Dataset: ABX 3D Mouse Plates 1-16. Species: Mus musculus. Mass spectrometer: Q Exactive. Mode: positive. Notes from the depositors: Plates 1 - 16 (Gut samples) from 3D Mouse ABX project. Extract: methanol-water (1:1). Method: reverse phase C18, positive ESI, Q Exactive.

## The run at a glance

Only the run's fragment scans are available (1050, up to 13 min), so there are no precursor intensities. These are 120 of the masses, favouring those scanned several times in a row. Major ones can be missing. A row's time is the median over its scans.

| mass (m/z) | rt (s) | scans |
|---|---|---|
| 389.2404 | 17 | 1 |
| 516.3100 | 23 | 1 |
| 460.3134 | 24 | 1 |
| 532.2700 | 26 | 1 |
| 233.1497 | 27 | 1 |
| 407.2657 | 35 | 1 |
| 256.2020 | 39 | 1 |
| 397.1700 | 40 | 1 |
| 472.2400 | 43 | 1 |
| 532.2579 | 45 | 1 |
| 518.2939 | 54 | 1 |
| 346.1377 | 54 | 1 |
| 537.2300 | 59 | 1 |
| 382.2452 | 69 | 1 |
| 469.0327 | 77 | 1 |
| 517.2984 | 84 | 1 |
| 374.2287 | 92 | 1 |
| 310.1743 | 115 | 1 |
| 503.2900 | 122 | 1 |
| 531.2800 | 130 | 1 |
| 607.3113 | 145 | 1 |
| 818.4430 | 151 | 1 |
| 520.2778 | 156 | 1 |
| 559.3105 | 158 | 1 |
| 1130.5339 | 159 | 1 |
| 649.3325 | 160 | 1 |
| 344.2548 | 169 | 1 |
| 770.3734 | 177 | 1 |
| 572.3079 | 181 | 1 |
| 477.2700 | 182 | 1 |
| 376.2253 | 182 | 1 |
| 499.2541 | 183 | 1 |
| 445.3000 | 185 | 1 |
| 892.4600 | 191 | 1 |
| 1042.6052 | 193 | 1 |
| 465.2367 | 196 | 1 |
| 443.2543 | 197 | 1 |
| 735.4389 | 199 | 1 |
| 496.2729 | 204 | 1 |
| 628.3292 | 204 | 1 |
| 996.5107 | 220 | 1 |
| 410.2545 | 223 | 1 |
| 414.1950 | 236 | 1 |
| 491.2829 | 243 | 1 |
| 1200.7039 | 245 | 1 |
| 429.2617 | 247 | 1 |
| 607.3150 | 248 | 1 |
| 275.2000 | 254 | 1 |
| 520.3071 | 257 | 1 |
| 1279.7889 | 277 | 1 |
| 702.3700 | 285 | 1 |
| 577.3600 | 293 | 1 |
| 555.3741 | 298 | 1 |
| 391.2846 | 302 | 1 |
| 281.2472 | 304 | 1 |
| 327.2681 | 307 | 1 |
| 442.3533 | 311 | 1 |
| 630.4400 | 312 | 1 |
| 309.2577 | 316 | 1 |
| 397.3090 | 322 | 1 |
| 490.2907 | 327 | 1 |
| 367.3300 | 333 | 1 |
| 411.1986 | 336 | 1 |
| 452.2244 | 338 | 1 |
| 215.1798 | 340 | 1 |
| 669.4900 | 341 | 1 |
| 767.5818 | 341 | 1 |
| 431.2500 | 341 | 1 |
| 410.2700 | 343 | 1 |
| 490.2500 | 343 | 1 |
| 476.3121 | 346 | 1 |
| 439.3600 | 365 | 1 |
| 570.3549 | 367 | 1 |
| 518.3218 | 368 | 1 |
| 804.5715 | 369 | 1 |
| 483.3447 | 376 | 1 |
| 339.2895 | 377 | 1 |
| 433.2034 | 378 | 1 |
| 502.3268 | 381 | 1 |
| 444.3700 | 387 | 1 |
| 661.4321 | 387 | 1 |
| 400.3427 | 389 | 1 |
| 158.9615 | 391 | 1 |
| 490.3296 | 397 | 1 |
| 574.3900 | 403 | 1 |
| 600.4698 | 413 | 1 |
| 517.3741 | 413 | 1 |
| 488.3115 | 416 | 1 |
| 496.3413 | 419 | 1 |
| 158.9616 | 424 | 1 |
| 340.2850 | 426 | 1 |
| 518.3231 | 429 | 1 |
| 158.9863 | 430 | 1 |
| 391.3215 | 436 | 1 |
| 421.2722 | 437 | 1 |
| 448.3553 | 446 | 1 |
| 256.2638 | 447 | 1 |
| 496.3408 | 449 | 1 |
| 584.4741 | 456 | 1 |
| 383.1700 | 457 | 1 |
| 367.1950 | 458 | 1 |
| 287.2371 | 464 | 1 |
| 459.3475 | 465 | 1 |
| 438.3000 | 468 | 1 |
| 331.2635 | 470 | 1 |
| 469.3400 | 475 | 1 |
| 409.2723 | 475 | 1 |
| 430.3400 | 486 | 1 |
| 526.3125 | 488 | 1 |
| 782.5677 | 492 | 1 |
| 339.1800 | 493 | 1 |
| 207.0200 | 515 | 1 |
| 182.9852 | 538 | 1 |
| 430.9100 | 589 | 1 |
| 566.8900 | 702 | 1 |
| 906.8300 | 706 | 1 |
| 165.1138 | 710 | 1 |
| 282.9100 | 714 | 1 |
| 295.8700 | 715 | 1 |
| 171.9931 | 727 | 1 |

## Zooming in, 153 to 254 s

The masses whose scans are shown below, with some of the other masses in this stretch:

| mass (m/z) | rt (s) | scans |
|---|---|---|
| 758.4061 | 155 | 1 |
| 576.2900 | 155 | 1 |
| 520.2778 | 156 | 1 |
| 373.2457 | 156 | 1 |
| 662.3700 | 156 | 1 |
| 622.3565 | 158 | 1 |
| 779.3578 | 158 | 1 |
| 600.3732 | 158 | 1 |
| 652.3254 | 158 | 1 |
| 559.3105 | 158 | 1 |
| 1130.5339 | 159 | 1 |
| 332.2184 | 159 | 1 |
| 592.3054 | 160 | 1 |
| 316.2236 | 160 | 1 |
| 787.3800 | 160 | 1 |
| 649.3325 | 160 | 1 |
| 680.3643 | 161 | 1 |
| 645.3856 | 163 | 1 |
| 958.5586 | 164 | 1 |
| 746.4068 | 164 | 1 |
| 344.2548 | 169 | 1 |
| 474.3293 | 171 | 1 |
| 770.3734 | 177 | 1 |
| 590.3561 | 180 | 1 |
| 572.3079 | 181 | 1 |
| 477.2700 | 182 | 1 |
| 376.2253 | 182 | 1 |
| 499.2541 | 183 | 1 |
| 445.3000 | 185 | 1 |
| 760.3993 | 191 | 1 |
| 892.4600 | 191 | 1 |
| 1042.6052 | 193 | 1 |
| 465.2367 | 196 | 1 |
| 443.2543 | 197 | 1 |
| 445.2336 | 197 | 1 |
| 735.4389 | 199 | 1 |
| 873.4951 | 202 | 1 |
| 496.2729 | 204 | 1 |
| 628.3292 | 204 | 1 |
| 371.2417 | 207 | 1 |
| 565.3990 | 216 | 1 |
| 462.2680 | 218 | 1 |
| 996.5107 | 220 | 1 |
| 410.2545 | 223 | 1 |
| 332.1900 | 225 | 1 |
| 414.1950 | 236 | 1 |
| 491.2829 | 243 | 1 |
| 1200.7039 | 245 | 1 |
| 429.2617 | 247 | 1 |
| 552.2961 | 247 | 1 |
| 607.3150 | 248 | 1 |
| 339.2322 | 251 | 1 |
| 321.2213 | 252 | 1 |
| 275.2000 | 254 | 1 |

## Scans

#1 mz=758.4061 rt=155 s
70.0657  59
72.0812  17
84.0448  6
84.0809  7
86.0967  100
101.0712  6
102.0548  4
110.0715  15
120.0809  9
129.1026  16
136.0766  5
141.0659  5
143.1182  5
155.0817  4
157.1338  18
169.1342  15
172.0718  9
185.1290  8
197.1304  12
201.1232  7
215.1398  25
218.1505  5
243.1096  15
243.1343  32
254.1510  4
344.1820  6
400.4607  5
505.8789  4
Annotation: Ion C32H56N9O12+, likely [M+H]+ of C32H55N9O12; structure open. Confidence 0.79.
Peaks:
- 254.1510: C12H20N3O3+
- 243.1343: C11H19N2O4+
- 218.1505: C9H20N3O3+
- 215.1398: C10H19N2O3+
- 201.1232: C9H17N2O3+
- 185.1290: C9H17N2O2+
- 172.0718: C6H10N3O3+
- 169.1342: C9H17N2O+
- 157.1338: C8H17N2O+
- 155.0817: C7H11N2O2+
- 143.1182: C7H15N2O+
- 141.0659: C6H9N2O2+
- 136.0766: C8H10NO+
- 129.1026: C6H13N2O+
- 120.0809: C8H10N+
- 110.0715: C5H8N3+
- 102.0548: C4H8NO2+
- 101.0712: C4H9N2O+
- 86.0967: C5H12N+
- 84.0809: C5H10N+
- 84.0448: C4H6NO+
- 72.0812: C4H10N+
- 70.0657: C4H8N+

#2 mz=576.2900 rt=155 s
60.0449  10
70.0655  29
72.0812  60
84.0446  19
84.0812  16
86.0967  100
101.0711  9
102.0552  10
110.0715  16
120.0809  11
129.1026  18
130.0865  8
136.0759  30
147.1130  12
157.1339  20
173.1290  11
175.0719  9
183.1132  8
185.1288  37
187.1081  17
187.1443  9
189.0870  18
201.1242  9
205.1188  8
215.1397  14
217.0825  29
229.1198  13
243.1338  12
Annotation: Ion C24H42N5O11+, likely [M+H]+ of C24H41N5O11; structure open. Confidence 0.89. Likely class: Carboxylic acids and derivatives. A better scan would help confirm this.
Peaks:
- 243.1338: C11H19N2O4+
- 229.1198: C10H17N2O4+
- 217.0825: C8H13N2O5+
- 215.1397: C10H19N2O3+
- 205.1188: C8H17N2O4+
- 201.1242: C9H17N2O3+
- 189.0870: C7H13N2O4+
- 187.1443: C9H19N2O2+
- 187.1081: C8H15N2O3+
- 185.1288: C9H17N2O2+
- 183.1132: C9H15N2O2+
- 175.0719: C6H11N2O4+
- 173.1290: C8H17N2O2+
- 157.1339: C8H17N2O+
- 147.1130: C6H15N2O2+
- 136.0759: C8H10NO+
- 130.0865: C6H12NO2+
- 129.1026: C6H13N2O+
- 120.0809: C8H10N+
- 110.0715: C5H8N3+
- 102.0552: C4H8NO2+
- 101.0711: C4H9N2O+
- 86.0967: C5H12N+
- 84.0812: C5H10N+
- 84.0446: C4H6NO+
- 72.0812: C4H10N+
- 70.0655: C4H8N+
- 60.0449: C2H6NO+

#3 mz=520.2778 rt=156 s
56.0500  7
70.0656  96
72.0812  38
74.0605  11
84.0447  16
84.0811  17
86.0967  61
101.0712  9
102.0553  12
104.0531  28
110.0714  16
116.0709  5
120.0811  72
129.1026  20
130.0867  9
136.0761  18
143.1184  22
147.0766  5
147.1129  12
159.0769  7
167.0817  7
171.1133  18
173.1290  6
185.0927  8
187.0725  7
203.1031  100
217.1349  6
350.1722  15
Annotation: Ion C25H38N5O7+, likely [M+H]+ of C25H37N5O7; structure open. Confidence 0.75.
Peaks:
- 350.1722: C17H24N3O5+ (loss of C8H14N2O2)
- 217.1349: C13H17N2O+
- 203.1031: C8H15N2O4+
- 187.0725: C7H11N2O4+
- 185.0927: C8H13N2O3+
- 173.1290: C8H17N2O2+
- 171.1133: C8H15N2O2+
- 167.0817: C8H11N2O2+
- 159.0769: C6H11N2O3+
- 147.1129: C6H15N2O2+
- 147.0766: C5H11N2O3+
- 143.1184: C7H15N2O+
- 136.0761: C8H10NO+
- 130.0867: C6H12NO2+
- 129.1026: C6H13N2O+
- 120.0811: C8H10N+
- 116.0709: C5H10NO2+
- 110.0714: C5H8N3+
- 102.0553: C4H8NO2+
- 101.0712: C4H9N2O+
- 86.0967: C5H12N+
- 84.0811: C5H10N+
- 84.0447: C4H6NO+
- 74.0605: C3H8NO+
- 72.0812: C4H10N+
- 70.0656: C4H8N+
- 56.0500: C3H6N+

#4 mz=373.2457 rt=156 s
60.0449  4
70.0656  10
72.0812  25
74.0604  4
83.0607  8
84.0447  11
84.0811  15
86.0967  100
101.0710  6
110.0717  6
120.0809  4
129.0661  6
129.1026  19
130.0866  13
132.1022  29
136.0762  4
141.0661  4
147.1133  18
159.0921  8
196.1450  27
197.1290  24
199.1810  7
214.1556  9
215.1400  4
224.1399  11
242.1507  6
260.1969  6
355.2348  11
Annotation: Ion C17H33N4O5+, likely [M+H]+ of C17H32N4O5; structure open. Confidence 0.96.
Peaks:
- 355.2348: C17H31N4O4+ (loss of H2O)
- 260.1969: C12H26N3O3+ (loss of C5H7NO2)
- 242.1507: C11H20N3O3+ (loss of C6H13NO2)
- 224.1399: C11H18N3O2+ (loss of C6H15NO3)
- 215.1400: C10H19N2O3+ (loss of C7H14N2O2)
- 214.1556: C10H20N3O2+ (loss of C7H13NO3)
- 199.1810: C11H23N2O+ (loss of C6H10N2O4)
- 197.1290: C10H17N2O2+ (loss of C7H16N2O3)
- 196.1450: C10H18N3O+ (loss of C7H15NO4)
- 159.0921: C10H11N2+
- 147.1133: C6H15N2O2+
- 141.0661: C6H9N2O2+
- 132.1022: C6H14NO2+
- 130.0866: C6H12NO2+
- 129.1026: C6H13N2O+
- 129.0661: C5H9N2O2+
- 120.0809: C8H10N+
- 110.0717: C5H8N3+
- 101.0710: C4H9N2O+
- 86.0967: C5H12N+
- 84.0811: C5H10N+
- 84.0447: C4H6NO+
- 83.0607: C4H7N2+
- 72.0812: C4H10N+
- 70.0656: C4H8N+
- 60.0449: C2H6NO+
Structure candidates for C17H32N4O5 [M+H]+, most likely first:
- 8% Gln-Ile-Leu, CCC(C)C(NC(=O)C(N)CCC(N)=O)C(=O)NC(CC(C)C)C(=O)O
- 5% Gln-Leu-Ile, CCC(C)C(NC(=O)C(CC(C)C)NC(=O)C(N)CCC(N)=O)C(=O)O
- 5% Gln-Leu-Leu, CC(C)CC(NC(=O)C(CC(C)C)NC(=O)C(N)CCC(N)=O)C(=O)O
- 82% something else

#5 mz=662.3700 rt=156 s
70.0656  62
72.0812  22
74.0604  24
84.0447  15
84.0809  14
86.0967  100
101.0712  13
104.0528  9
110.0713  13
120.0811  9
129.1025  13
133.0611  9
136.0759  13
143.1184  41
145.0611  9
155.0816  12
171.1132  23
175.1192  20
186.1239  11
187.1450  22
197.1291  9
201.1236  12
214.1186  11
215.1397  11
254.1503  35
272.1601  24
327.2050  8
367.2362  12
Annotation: Best ion formula, uncertain: C28H52N7O11+. Confidence 0.56.
Peaks:
- 272.1601: C12H22N3O4+
- 254.1503: C12H20N3O3+
- 215.1397: C10H19N2O3+
- 214.1186: C9H16N3O3+
- 201.1236: C9H17N2O3+
- 197.1291: C10H17N2O2+
- 187.1450: C9H19N2O2+
- 186.1239: C8H16N3O2+
- 175.1192: C6H15N4O2+
- 171.1132: C8H15N2O2+
- 155.0816: C7H11N2O2+
- 145.0611: C5H9N2O3+
- 143.1184: C7H15N2O+
- 136.0759: C8H10NO+
- 133.0611: C4H9N2O3+
- 129.1025: C6H13N2O+
- 120.0811: C8H10N+
- 110.0713: C5H8N3+
- 101.0712: C4H9N2O+
- 86.0967: C5H12N+
- 84.0809: C5H10N+
- 84.0447: C4H6NO+
- 74.0604: C3H8NO+
- 72.0812: C4H10N+
- 70.0656: C4H8N+

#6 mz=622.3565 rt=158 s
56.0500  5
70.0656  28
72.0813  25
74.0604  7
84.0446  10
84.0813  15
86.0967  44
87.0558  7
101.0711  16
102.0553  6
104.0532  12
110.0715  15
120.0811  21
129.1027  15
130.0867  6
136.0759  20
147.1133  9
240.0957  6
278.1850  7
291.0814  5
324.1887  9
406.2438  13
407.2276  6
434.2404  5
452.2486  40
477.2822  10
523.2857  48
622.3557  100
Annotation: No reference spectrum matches. No confident formula. Small ions: 147.1133 C6H15N2O2+, 130.0867 C6H12NO2+, 129.1027 C6H13N2O+, 120.0811 C8H10N+, 110.0715 C5H8N3+, 102.0553 C4H8NO2+, 101.0711 C4H9N2O+, 87.0558 C3H7N2O+, 86.0967 C5H12N+, 84.0813 C5H10N+, 84.0446 C4H6NO+, 74.0604 C3H8NO+, 72.0813 C4H10N+, 70.0656 C4H8N+, 56.0500 C3H6N+. Often a marker: 120.0811 (phenylalanine immonium), 110.0715 (histidine immonium), 86.0967 (leucine or isoleucine immonium); isomers are possible.

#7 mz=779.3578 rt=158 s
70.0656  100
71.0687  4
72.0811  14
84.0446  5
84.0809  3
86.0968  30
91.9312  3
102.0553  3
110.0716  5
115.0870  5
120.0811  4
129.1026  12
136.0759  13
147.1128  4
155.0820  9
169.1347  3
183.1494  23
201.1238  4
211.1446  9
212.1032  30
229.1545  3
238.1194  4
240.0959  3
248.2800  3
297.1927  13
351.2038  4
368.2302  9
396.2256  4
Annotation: Best ion formula, uncertain: C34H51N8O13+. Confidence 0.81.
Peaks:
- 238.1194: C11H16N3O3+
- 212.1032: C9H14N3O3+
- 211.1446: C11H19N2O2+
- 183.1494: C10H19N2O+
- 155.0820: C7H11N2O2+
- 136.0759: C8H10NO+
- 129.1026: C6H13N2O+
- 120.0811: C8H10N+
- 115.0870: C5H11N2O+
- 110.0716: C5H8N3+
- 86.0968: C5H12N+
- 84.0446: C4H6NO+
- 72.0811: C4H10N+
- 70.0656: C4H8N+

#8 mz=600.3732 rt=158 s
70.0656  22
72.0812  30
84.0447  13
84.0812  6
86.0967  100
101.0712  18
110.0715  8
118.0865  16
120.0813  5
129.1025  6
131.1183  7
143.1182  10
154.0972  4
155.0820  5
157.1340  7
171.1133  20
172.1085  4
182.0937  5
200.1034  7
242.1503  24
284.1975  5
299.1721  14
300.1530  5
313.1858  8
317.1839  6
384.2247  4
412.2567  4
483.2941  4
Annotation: Ion C27H50N7O8+, likely [M+H]+ of C27H49N7O8; structure open. Confidence 0.75.
Peaks:
- 384.2247: C17H30N5O5+
- 313.1858: C13H29O8+
- 300.1530: C8H22N5O7+
- 284.1975: C14H26N3O3+
- 242.1503: C11H20N3O3+
- 200.1034: C8H14N3O3+
- 182.0937: C8H12N3O2+
- 171.1133: C8H15N2O2+
- 157.1340: C8H17N2O+
- 155.0820: C7H11N2O2+
- 154.0972: C7H12N3O+
- 143.1182: C7H15N2O+
- 131.1183: C6H15N2O+
- 129.1025: C6H13N2O+
- 120.0813: C8H10N+
- 118.0865: C5H12NO2+
- 110.0715: C5H8N3+
- 101.0712: C4H9N2O+
- 86.0967: C5H12N+
- 84.0812: C5H10N+
- 84.0447: C4H6NO+
- 72.0812: C4H10N+
- 70.0656: C4H8N+

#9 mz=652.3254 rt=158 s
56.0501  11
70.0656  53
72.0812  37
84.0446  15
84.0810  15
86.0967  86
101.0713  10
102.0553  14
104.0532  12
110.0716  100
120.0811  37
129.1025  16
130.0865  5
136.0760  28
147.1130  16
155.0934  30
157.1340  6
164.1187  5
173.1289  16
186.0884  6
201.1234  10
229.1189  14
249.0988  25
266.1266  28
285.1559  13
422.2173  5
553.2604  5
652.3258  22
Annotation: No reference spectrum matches. No confident formula. Small ions: 157.1340 C8H17N2O+, 147.1130 C6H15N2O2+, 136.0760 C8H10NO+, 130.0865 C6H12NO2+, 129.1025 C6H13N2O+, 120.0811 C8H10N+, 102.0553 C4H8NO2+, 101.0713 C4H9N2O+, 86.0967 C5H12N+, 84.0810 C5H10N+, 84.0446 C4H6NO+, 72.0812 C4H10N+, 70.0656 C4H8N+, 56.0501 C3H6N+. Often a marker: 136.0760 (tyrosine immonium), 120.0811 (phenylalanine immonium), 86.0967 (leucine or isoleucine immonium); isomers are possible.

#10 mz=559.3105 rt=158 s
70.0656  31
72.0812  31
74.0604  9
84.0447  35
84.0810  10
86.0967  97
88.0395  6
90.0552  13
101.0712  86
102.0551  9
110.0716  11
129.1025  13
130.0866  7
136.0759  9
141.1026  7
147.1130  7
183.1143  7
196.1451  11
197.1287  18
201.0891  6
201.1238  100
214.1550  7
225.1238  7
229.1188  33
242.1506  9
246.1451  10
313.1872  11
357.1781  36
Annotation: Ion C24H43N6O9+, likely [M+H]+ of C24H42N6O9; structure open. Confidence 0.81.
Peaks:
- 357.1781: C15H25N4O6+
- 246.1451: C10H20N3O4+
- 242.1506: C11H20N3O3+
- 229.1188: C10H17N2O4+
- 225.1238: C11H17N2O3+
- 214.1550: C10H20N3O2+
- 201.1238: C9H17N2O3+
- 201.0891: C9H9N6+
- 197.1287: C10H17N2O2+
- 196.1451: C10H18N3O+
- 147.1130: C6H15N2O2+
- 141.1026: C7H13N2O+
- 136.0759: C8H10NO+
- 130.0866: C6H12NO2+
- 129.1025: C6H13N2O+
- 110.0716: C5H8N3+
- 102.0551: C4H8NO2+
- 101.0712: C4H9N2O+
- 90.0552: C3H8NO2+
- 88.0395: C3H6NO2+
- 86.0967: C5H12N+
- 84.0810: C5H10N+
- 84.0447: C4H6NO+
- 74.0604: C3H8NO+
- 72.0812: C4H10N+
- 70.0656: C4H8N+
Structure candidates for C24H42N6O9 [M+H]+, most likely first:
- 10% CC(C)CC(NC(=O)C(N)CC(=O)O)C(=O)NC(CCC(N)=O)C(=O)NC(CC(C)C)C(=O)NC(C)C(=O)O (in silico)
- 90% something else

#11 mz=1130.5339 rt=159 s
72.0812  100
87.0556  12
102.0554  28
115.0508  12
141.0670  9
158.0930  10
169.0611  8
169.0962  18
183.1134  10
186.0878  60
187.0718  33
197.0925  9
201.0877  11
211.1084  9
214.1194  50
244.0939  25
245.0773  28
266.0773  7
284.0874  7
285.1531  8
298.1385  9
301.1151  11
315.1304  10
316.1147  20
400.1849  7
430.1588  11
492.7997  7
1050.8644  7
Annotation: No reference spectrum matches. No confident formula. Small ions: 169.0611 C7H9N2O3+, 102.0554 C4H8NO2+, 87.0556 C3H7N2O+, 72.0812 C4H10N+.

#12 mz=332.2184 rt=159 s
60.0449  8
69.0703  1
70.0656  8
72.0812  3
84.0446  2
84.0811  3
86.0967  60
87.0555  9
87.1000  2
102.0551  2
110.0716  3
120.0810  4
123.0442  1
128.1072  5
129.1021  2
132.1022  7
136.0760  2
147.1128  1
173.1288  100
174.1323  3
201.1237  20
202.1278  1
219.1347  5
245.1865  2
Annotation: Ion C15H30N3O5+, likely [M+H]+ of C15H29N3O5; structure open. Confidence 0.98. Likely class: Carboxylic acids and derivatives.
Peaks:
- 219.1347: C9H19N2O4+ (loss of C6H11NO)
- 201.1237: C9H17N2O3+ (loss of C6H13NO2)
- 173.1288: C8H17N2O2+ (loss of C7H13NO3)
- 132.1022: C6H14NO2+
- 128.1072: C7H14NO+
- 120.0810: C8H10N+
- 87.0555: C3H7N2O+
- 86.0967: C5H12N+
- 70.0656: C4H8N+
- 60.0449: C2H6NO+
Structure candidates for C15H29N3O5 [M+H]+, most likely first:
- 16% Ser-Ile-Ile, CCC(C)C(NC(=O)C(NC(=O)C(N)CO)C(C)CC)C(=O)O
- 10% Ser-Ile-Leu, CCC(C)C(NC(=O)C(N)CO)C(=O)NC(CC(C)C)C(=O)O
- 4% Ser-Leu-Leu, CC(C)CC(NC(=O)C(CC(C)C)NC(=O)C(N)CO)C(=O)O
- 4% Ser-Leu-Ile, CCC(C)C(NC(=O)C(CC(C)C)NC(=O)C(N)CO)C(=O)O
- 66% something else

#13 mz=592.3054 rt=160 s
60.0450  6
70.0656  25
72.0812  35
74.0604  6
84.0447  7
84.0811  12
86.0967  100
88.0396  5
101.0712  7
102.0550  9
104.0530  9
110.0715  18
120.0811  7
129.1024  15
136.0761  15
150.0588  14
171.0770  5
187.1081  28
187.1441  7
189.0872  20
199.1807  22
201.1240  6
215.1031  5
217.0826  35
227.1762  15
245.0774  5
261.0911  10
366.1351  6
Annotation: Best ion formula, uncertain: C25H43N7NaO8+. Another ion of the same compound would help confirm this. Confidence 0.78.
Peaks:
- 366.1351: C8H21N7NaO8+
- 227.1762: C12H23N2O2+
- 201.1240: C9H17N2O3+
- 199.1807: C11H23N2O+
- 187.1441: C9H19N2O2+
- 187.1081: C8H15N2O3+
- 171.0770: C7H11N2O3+
- 136.0761: C8H10NO+
- 129.1024: C6H13N2O+
- 120.0811: C8H10N+
- 110.0715: C5H8N3+
- 102.0550: C4H8NO2+
- 101.0712: C4H9N2O+
- 88.0396: C3H6NO2+
- 86.0967: C5H12N+
- 84.0811: C5H10N+
- 84.0447: C4H6NO+
- 74.0604: C3H8NO+
- 72.0812: C4H10N+
- 70.0656: C4H8N+
- 60.0450: C2H6NO+

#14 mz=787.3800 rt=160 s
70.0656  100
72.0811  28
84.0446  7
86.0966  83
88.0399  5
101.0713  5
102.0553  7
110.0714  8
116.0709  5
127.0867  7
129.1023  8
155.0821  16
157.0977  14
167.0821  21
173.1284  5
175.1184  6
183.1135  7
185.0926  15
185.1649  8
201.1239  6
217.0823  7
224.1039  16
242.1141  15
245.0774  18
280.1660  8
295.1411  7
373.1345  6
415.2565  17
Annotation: Best ion formula, uncertain: C33H55N8O14+. Confidence 0.76. Likely class: Polypeptides.
Peaks:
- 280.1660: C14H22N3O3+
- 224.1039: C10H14N3O3+
- 217.0823: C8H13N2O5+
- 201.1239: C9H17N2O3+
- 185.1649: C10H21N2O+
- 185.0926: C8H13N2O3+
- 183.1135: C9H15N2O2+
- 175.1184: C6H15N4O2+
- 173.1284: C8H17N2O2+
- 167.0821: C8H11N2O2+
- 157.0977: C7H13N2O2+
- 155.0821: C7H11N2O2+
- 129.1023: C6H13N2O+
- 127.0867: C6H11N2O+
- 116.0709: C5H10NO2+
- 110.0714: C5H8N3+
- 102.0553: C4H8NO2+
- 101.0713: C4H9N2O+
- 88.0399: C3H6NO2+
- 86.0966: C5H12N+
- 84.0446: C4H6NO+
- 72.0811: C4H10N+
- 70.0656: C4H8N+

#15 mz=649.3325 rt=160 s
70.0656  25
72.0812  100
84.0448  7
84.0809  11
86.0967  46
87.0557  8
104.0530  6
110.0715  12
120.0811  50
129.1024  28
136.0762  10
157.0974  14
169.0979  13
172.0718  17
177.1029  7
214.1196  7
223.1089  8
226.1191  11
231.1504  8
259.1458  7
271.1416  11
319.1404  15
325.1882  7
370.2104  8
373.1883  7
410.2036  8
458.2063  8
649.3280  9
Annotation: Ion C29H45N8O9+, likely [M+H]+ of C29H44N8O9; structure open. Confidence 0.84.
Peaks:
- 649.3280: precursor
- 410.2036: C18H28N5O6+
- 370.2104: C16H28N5O5+
- 259.1458: C15H19N2O2+
- 231.1504: C14H19N2O+
- 226.1191: C10H16N3O3+
- 223.1089: C11H15N2O3+
- 214.1196: C9H16N3O3+
- 177.1029: C10H13N2O+
- 172.0718: C6H10N3O3+
- 169.0979: C8H13N2O2+
- 157.0974: C7H13N2O2+
- 136.0762: C8H10NO+
- 129.1024: C6H13N2O+
- 120.0811: C8H10N+
- 110.0715: C5H8N3+
- 87.0557: C3H7N2O+
- 86.0967: C5H12N+
- 84.0809: C5H10N+
- 84.0448: C4H6NO+
- 72.0812: C4H10N+
- 70.0656: C4H8N+

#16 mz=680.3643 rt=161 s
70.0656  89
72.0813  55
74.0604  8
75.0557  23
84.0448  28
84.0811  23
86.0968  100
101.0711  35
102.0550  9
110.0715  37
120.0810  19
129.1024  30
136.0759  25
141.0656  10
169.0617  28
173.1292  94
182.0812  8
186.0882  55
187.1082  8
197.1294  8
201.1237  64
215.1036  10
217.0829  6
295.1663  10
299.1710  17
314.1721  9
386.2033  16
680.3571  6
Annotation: Best ion formula, uncertain: C31H50N7O10+. Confidence 0.69.
Peaks:
- 680.3571: precursor
- 201.1237: C9H17N2O3+
- 197.1294: C10H17N2O2+
- 187.1082: C8H15N2O3+
- 186.0882: C7H12N3O3+
- 182.0812: C9H12NO3+
- 173.1292: C8H17N2O2+
- 169.0617: C7H9N2O3+
- 141.0656: C6H9N2O2+
- 136.0759: C8H10NO+
- 129.1024: C6H13N2O+
- 120.0810: C8H10N+
- 110.0715: C5H8N3+
- 102.0550: C4H8NO2+
- 101.0711: C4H9N2O+
- 86.0968: C5H12N+
- 84.0811: C5H10N+
- 84.0448: C4H6NO+
- 75.0557: C2H7N2O+
- 74.0604: C3H8NO+
- 72.0813: C4H10N+
- 70.0656: C4H8N+

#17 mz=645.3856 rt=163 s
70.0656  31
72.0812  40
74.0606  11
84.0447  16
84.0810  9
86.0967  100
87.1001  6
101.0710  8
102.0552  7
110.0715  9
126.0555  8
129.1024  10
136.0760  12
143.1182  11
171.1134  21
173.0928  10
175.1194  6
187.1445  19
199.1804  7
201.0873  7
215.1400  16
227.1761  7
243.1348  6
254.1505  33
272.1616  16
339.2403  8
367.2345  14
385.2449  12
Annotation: Ion C29H53N6O10+, likely [M+H]+ of C29H52N6O10; structure open. Confidence 0.75.
Peaks:
- 272.1616: C12H22N3O4+
- 254.1505: C12H20N3O3+
- 227.1761: C12H23N2O2+
- 215.1400: C10H19N2O3+
- 201.0873: C8H13N2O4+
- 199.1804: C11H23N2O+
- 187.1445: C9H19N2O2+
- 175.1194: C6H15N4O2+
- 173.0928: C7H13N2O3+
- 171.1134: C8H15N2O2+
- 143.1182: C7H15N2O+
- 136.0760: C8H10NO+
- 129.1024: C6H13N2O+
- 126.0555: C6H8NO2+
- 110.0715: C5H8N3+
- 102.0552: C4H8NO2+
- 101.0710: C4H9N2O+
- 86.0967: C5H12N+
- 84.0810: C5H10N+
- 84.0447: C4H6NO+
- 74.0606: C3H8NO+
- 72.0812: C4H10N+
- 70.0656: C4H8N+

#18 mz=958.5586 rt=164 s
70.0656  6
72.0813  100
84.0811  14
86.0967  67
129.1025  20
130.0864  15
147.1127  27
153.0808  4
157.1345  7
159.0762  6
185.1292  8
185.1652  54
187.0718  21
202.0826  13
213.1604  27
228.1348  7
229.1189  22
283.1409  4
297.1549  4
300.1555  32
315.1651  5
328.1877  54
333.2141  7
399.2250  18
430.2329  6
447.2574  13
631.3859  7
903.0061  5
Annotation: Ion C42H76N11O14+, likely [M+H]+ of C42H75N11O14; structure open. Confidence 0.88. Likely class: Carboxylic acids and derivatives.
Peaks:
- 300.1555: C13H22N3O5+
- 228.1348: C10H18N3O3+
- 213.1604: C11H21N2O2+
- 202.0826: C7H12N3O4+
- 187.0718: C7H11N2O4+
- 185.1652: C10H21N2O+
- 185.1292: C9H17N2O2+
- 159.0762: C6H11N2O3+
- 157.1345: C8H17N2O+
- 147.1127: C6H15N2O2+
- 130.0864: C6H12NO2+
- 129.1025: C6H13N2O+
- 86.0967: C5H12N+
- 84.0811: C5H10N+
- 72.0813: C4H10N+
- 70.0656: C4H8N+

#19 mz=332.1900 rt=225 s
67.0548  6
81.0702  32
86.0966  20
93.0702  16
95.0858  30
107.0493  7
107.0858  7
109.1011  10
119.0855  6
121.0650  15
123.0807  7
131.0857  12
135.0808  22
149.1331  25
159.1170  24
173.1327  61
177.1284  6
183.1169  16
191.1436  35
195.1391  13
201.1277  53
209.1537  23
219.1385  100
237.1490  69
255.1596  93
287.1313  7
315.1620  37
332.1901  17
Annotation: Composition C16H30NO4S+; not identified further. Confidence 0.90.
Peaks:
- 332.1901: precursor
- 315.1620: C16H27O4S+ (loss of NH3)
- 287.1313: C14H23O4S+ (loss of C2H7N)
- 255.1596: C14H23O4+ (loss of C2H7NS)
- 237.1490: C14H21O3+
- 219.1385: C14H19O2+
- 209.1537: C13H21O2+ (loss of C3H9NO2S)
- 201.1277: C14H17O+
- 195.1391: C12H19O2+ (loss of C4H11NO2S)
- 191.1436: C13H19O+
- 183.1169: C14H15+
- 177.1284: C12H17O+
- 173.1327: C13H17+
- 159.1170: C12H15+
- 149.1331: C11H17+ (loss of C5H13NO4S)
- 135.0808: C9H11O+
- 131.0857: C10H11+
- 123.0807: C8H11O+
- 121.0650: C8H9O+
- 119.0855: C9H11+
- 109.1011: C8H13+
- 107.0858: C8H11+
- 107.0493: C7H7O+
- 95.0858: C7H11+
- 93.0702: C7H9+
- 81.0702: C6H9+
- 67.0548: C5H7+

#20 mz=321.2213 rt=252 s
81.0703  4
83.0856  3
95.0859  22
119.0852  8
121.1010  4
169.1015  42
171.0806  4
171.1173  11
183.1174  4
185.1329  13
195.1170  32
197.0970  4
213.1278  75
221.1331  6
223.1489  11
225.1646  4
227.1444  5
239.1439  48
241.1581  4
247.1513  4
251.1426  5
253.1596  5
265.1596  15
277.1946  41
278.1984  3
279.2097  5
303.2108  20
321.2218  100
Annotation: Best ion formula, uncertain: C23H29O+. Confidence 0.75.
Peaks:
- 321.2218: precursor
- 303.2108: C23H27+ (loss of H2O)
- 277.1946: C21H25+ (loss of C2H4O)
- 265.1596: C19H21O+ (loss of C4H8)
- 253.1596: C18H21O+ (loss of C5H8)
- 251.1426: C18H19O+ (loss of C5H10)
- 241.1581: C17H21O+ (loss of C6H8)
- 239.1439: C17H19O+ (loss of C6H10)
- 227.1444: C16H19O+ (loss of C7H10)
- 225.1646: C17H21+ (loss of C6H8O)
- 223.1489: C17H19+ (loss of C6H10O)
- 221.1331: C17H17+ (loss of C6H12O)
- 213.1278: C15H17O+ (loss of C8H12)
- 197.0970: C14H13O+ (loss of C9H16)
- 195.1170: C15H15+ (loss of C8H14O)
- 185.1329: C14H17+ (loss of C9H12O)
- 183.1174: C14H15+ (loss of C9H14O)
- 171.1173: C13H15+ (loss of C10H14O)
- 171.0806: C12H11O+ (loss of C11H18)
- 169.1015: C13H13+ (loss of C10H16O)
- 121.1010: C9H13+
- 119.0852: C9H11+
- 95.0859: C7H11+
- 83.0856: C6H11+
- 81.0703: C6H9+

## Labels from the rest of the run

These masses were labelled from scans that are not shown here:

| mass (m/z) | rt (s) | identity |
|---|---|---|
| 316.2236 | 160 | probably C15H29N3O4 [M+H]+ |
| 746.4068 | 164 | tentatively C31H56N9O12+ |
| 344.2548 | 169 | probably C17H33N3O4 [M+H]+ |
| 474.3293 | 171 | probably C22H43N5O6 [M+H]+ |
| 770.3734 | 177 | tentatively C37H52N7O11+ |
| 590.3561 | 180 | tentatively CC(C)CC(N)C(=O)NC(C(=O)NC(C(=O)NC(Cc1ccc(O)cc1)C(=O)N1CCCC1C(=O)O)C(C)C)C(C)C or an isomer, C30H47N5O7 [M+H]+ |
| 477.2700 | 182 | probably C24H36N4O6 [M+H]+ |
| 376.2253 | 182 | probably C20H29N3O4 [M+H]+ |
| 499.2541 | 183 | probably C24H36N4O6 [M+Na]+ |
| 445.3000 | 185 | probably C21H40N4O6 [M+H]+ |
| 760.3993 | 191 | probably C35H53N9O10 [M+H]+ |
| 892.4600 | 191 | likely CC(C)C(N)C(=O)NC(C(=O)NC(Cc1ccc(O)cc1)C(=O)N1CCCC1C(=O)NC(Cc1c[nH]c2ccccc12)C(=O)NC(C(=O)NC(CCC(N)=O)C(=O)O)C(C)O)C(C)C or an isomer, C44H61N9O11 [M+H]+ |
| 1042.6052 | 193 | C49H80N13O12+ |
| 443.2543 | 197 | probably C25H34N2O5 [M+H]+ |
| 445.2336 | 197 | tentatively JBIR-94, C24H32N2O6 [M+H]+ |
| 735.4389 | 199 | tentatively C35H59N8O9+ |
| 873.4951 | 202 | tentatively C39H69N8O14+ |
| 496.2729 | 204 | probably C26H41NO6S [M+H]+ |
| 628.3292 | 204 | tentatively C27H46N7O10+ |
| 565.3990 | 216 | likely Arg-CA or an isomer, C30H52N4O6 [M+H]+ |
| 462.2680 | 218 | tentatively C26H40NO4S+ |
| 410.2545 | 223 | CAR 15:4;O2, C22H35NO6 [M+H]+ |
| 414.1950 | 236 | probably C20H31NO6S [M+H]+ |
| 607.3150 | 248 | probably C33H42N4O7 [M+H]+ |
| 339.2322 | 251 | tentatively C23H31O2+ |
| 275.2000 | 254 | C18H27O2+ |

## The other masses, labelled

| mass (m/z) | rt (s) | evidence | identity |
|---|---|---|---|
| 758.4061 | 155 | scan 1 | probably C32H55N9O12 [M+H]+ |
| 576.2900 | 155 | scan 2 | probably C24H41N5O11 [M+H]+ |
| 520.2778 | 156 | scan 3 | probably C25H37N5O7 [M+H]+ |
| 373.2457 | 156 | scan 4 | probably C17H32N4O5 [M+H]+ |
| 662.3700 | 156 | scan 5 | tentatively C28H52N7O11+ |
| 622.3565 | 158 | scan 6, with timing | probably [M+Na]+ of the molecule that gives 600.3732 (C27H49N7O8) |
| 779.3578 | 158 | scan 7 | tentatively C34H51N8O13+ |
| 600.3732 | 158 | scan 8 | probably C27H49N7O8 [M+H]+ |
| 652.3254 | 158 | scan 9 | unknown |
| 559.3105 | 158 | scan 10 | probably C24H42N6O9 [M+H]+ |
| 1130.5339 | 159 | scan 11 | unknown |
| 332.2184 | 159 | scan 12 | probably C15H29N3O5 [M+H]+ |
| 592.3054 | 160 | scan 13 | tentatively C25H43N7NaO8+ |
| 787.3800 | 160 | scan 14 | tentatively C33H55N8O14+ |
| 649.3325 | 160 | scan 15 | probably C29H44N8O9 [M+H]+ |
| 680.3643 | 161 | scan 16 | tentatively C31H50N7O10+ |
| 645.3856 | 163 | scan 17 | probably C29H52N6O10 [M+H]+ |
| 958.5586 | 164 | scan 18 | probably C42H75N11O14 [M+H]+ |
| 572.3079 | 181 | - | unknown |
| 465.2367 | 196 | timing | probably [M+Na]+ of the molecule that gives 443.2543 (C25H34N2O5) |
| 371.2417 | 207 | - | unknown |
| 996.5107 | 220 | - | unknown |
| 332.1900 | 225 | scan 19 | C16H30NO4S+ |
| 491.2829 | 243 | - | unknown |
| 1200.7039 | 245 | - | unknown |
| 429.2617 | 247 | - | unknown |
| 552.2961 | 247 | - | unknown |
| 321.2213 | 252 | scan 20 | tentatively C23H29O+ |

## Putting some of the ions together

- At 158 s, 2 masses probably come from one molecule, C27H49N7O8: 600.3732 [M+H]+ and 622.3565 [M+Na]+.
- At 197 s, 2 masses probably come from one molecule, C25H34N2O5: 443.2543 [M+H]+ and 465.2367 [M+Na]+.